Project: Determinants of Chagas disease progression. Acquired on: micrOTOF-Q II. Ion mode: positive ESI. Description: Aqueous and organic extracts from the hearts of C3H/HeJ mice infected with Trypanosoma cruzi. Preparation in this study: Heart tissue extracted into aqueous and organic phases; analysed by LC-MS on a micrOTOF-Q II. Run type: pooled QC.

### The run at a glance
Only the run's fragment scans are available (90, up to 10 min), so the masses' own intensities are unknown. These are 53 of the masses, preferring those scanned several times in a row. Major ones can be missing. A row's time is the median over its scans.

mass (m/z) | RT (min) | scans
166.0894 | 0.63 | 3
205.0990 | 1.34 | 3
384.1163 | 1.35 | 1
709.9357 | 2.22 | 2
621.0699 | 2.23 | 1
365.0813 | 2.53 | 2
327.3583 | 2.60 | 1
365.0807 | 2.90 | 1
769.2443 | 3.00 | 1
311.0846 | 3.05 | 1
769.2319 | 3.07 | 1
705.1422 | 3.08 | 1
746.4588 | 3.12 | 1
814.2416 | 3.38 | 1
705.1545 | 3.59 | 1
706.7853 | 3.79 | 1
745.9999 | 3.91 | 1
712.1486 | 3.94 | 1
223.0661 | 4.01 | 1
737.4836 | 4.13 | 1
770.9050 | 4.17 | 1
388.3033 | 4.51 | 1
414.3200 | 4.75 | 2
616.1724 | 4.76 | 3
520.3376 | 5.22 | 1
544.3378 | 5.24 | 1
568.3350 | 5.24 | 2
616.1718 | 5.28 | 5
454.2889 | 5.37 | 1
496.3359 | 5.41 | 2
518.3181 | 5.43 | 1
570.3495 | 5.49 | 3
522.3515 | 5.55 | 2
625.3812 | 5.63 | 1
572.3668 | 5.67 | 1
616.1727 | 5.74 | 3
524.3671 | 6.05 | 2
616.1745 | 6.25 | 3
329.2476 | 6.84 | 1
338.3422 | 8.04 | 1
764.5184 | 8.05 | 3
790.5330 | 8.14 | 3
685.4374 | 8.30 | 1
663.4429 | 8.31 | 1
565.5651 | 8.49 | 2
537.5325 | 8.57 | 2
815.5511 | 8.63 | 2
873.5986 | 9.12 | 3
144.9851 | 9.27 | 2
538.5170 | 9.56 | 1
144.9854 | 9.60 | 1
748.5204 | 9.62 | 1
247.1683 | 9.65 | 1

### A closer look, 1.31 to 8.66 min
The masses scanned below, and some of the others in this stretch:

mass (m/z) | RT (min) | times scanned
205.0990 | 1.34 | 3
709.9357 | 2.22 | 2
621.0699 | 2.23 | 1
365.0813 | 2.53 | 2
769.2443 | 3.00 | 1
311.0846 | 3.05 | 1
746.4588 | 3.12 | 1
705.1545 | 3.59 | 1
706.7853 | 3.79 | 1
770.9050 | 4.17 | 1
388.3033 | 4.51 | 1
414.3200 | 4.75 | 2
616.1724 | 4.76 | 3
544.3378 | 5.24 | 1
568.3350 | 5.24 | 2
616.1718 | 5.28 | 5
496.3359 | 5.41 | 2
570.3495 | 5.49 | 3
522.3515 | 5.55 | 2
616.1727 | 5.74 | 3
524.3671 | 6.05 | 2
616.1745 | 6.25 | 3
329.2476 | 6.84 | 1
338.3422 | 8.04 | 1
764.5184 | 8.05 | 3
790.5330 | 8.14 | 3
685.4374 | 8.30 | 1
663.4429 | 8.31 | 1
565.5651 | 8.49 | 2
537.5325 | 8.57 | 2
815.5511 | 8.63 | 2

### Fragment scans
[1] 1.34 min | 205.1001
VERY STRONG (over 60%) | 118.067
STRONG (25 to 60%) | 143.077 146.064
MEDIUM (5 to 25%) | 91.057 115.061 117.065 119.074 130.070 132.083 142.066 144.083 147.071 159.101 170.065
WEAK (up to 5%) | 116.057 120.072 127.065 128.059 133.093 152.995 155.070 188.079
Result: Ion C11H13N2O2+, likely [M+H]+ of C11H12N2O2; structure open.
Structure candidates for C11H12N2O2 [M+H]+, most likely first: Tryptophan, NC(Cc1c[nH]c2ccccc12)C(=O)O (21%); none of these (79%)
Peak formulas, by exact mass: m/z 142.066 C10H8N+ loss of CH5NO2; m/z 118.067 C8H8N+ loss of C3H5NO2; m/z 117.065 C4H9N2O2+ loss of C7H4

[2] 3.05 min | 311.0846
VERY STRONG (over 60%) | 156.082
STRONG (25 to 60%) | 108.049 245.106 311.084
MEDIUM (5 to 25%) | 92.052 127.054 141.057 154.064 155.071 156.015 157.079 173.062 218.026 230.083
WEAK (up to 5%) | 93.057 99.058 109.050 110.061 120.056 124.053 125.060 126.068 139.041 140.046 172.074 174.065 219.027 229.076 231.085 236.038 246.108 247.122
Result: Tentatively Sulfadimethoxine, COc1cc(NS(=O)(=O)c2ccc(N)cc2)nc(OC)n1 (C12H14N4O4S, [M+H]+). Class: Benzene and substituted derivatives.
Structure candidates for C12H14N4O4S [M+H]+, most likely first: Sulfadimethoxine, COc1cc(NS(=O)(=O)c2ccc(N)cc2)nc(OC)n1 (63%); Sulfadoxine, COc1ncnc(NS(=O)(=O)c2ccc(N)cc2)c1OC (16%); sulphamoprine, COc1cc(OC)nc(NS(=O)(=O)c2ccc(N)cc2)n1 (14%); none of these (7%)
Peak formulas, by exact mass: m/z 311.084 C12H15N4O4S+ (precursor); m/z 245.106 C12H13N4O2+ loss of H2O2S; m/z 218.026 C11H8NO2S+ loss of CH7N3O2; m/z 173.062 C8H13O2S+; m/z 156.082 C11H10N+; m/z 155.071 C8H11O3+; m/z 141.057 C7H9O3+; m/z 127.054 C10H7+; m/z 125.060 C7H9O2+; m/z 108.049 C3H10NOS+; m/z 92.052 C3H10NS+

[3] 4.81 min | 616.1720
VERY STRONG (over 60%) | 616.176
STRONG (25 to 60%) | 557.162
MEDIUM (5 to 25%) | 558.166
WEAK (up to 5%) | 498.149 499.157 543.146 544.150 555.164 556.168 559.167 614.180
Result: Formula candidates: C29H30NO14+ 0.11.

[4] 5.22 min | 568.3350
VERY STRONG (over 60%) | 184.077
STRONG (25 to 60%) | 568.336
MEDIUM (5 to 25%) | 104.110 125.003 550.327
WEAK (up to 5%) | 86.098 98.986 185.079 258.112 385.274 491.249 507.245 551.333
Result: Probably LPC 22:6, C30H50NO7P, as [M+H]+.
Peak formulas, by exact mass: m/z 568.336 C30H51NO7P+ (precursor); m/z 550.327 C30H49NO6P+ loss of H2O; m/z 184.077 C12H10NO+

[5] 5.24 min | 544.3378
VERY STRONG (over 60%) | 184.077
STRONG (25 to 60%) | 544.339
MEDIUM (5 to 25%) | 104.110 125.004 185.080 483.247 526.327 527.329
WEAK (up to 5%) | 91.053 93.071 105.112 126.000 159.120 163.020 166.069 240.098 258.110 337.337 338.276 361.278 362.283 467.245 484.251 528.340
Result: Probably LPC 20:4, C28H50NO7P, as [M+H]+.
Peak formulas, by exact mass: m/z 544.339 C28H51NO7P+ (precursor); m/z 526.327 C28H49NO6P+ loss of H2O; m/z 184.077 C12H10NO+

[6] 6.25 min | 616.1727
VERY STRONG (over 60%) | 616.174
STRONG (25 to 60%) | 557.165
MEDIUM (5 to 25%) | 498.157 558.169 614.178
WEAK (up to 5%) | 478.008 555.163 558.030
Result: Formula candidates: C29H30NO14+ 0.10.

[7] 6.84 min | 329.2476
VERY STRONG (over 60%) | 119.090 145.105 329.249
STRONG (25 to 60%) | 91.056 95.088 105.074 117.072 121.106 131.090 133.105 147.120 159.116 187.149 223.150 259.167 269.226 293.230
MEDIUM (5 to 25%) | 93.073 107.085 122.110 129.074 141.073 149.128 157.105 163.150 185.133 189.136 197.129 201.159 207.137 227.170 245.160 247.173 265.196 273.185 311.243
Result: Tentative composition C22H33O2+. Some main peaks are unassigned, so the spectrum may be mixed.

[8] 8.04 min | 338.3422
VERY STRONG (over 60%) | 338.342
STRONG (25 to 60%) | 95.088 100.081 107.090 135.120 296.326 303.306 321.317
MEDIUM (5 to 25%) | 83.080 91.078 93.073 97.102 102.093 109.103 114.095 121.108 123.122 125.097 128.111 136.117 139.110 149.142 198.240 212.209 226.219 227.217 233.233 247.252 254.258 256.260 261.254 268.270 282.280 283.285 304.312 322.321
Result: Probably FA 22:1 amide, C22H43NO, as [M+H]+.

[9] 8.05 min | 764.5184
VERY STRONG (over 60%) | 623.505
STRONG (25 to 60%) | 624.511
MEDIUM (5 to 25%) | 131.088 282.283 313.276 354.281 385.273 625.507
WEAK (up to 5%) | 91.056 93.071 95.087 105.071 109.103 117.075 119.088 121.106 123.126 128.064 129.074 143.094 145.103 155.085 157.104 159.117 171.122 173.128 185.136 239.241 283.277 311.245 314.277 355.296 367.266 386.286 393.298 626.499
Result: Ion C43H75NO8P+, likely [M+H]+ of C43H74NO8P; structure open. Class: Glycerophospholipids.
Peak formulas, by exact mass: m/z 623.505 C41H67O4+; m/z 393.298 C24H41O4+; m/z 313.276 C19H37O3+

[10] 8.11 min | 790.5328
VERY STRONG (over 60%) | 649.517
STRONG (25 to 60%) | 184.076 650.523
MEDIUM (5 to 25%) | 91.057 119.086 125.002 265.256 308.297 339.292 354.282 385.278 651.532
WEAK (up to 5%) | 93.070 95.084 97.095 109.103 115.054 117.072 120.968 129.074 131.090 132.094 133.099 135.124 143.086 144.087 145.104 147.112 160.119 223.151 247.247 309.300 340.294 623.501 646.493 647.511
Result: Level 4: C45H77NO8P+.
Peak formulas, by exact mass: m/z 354.282 C24H36NO+; m/z 339.292 C21H39O3+; m/z 308.297 C20H38NO+; m/z 265.256 C18H33O+; m/z 184.076 C12H10NO+; m/z 125.002 C2H6O4P+; m/z 119.086 C9H11+; m/z 115.054 C9H7+

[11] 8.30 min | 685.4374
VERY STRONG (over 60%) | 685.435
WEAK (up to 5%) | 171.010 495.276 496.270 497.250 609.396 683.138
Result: Composition C42H63NaO4P+; not identified further. Another ion of the same compound would help confirm this.

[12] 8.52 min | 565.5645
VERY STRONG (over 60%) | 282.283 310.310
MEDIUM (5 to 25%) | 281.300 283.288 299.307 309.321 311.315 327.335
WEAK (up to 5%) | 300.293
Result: [M+H]+ of C36H72N2O2; probably N-[2-(hexadecanoylamino)ethyl]octadecanamide, CCCCCCCCCCCCCCCCCC(=O)NCCNC(=O)CCCCCCCCCCCCCCC or a near isomer. Class: Fatty Acyls.
Peak formulas, by exact mass: m/z 327.335 C20H43N2O+; m/z 310.310 C20H40NO+; m/z 300.293 C18H38NO2+; m/z 299.307 C18H39N2O+; m/z 282.283 C18H36NO+

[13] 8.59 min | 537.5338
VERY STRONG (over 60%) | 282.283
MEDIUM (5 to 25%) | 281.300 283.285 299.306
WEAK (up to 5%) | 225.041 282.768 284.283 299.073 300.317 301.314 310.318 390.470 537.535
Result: [M+H]+ of C34H68N2O2; a weak lead is N-[2-(hexadecanoylamino)ethyl]hexadecanamide, CCCCCCCCCCCCCCCC(=O)NCCNC(=O)CCCCCCCCCCCCCCC or something close to it. Class: Fatty Acyls.
Peak formulas, by exact mass: m/z 537.535 C34H69N2O2+ (precursor); m/z 299.306 C18H39N2O+; m/z 282.283 C18H36NO+

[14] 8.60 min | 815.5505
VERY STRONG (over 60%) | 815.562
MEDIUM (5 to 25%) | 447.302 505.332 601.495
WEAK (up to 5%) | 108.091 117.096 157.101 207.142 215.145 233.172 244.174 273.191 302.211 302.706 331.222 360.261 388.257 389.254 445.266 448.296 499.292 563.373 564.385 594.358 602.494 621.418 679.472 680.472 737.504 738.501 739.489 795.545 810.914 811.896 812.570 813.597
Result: Mass differences fit HF to 795.545, C6H6 to 737.504.

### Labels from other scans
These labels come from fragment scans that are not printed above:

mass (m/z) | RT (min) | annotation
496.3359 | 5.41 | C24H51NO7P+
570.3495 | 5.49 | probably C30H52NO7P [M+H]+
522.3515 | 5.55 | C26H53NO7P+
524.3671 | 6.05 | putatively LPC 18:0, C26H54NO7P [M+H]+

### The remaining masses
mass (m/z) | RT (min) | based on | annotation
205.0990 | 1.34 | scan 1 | probably C11H12N2O2 [M+H]+
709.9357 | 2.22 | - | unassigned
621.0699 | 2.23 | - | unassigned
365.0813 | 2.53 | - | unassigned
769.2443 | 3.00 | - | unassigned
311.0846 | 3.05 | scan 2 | tentatively Sulfadimethoxine, C12H14N4O4S [M+H]+, often an added standard
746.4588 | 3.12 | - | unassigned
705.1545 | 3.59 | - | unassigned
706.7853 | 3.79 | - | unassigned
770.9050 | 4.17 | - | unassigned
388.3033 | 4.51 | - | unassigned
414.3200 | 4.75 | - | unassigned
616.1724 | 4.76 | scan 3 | unassigned
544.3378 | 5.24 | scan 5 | likely LPC 20:4, C28H50NO7P [M+H]+
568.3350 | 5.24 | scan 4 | likely LPC 22:6, C30H50NO7P [M+H]+
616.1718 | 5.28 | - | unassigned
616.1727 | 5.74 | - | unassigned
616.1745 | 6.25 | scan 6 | unassigned
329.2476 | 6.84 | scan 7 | tentatively C22H33O2+ (the spectrum may be mixed)
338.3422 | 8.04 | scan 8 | likely FA 22:1 amide, C22H43NO [M+H]+, usually a lab contaminant
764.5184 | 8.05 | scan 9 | probably C43H74NO8P [M+H]+
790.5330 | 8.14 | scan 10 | C45H77NO8P+
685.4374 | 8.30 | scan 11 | probably C42H63NaO4P+
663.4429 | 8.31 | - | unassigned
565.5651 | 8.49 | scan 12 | likely N-[2-(hexadecanoylamino)ethyl]octadecanamide or an isomer, C36H72N2O2 [M+H]+, usually a lab contaminant
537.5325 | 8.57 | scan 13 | tentatively N-[2-(hexadecanoylamino)ethyl]hexadecanamide or an isomer, C34H68N2O2 [M+H]+, usually a lab contaminant
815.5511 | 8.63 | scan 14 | unassigned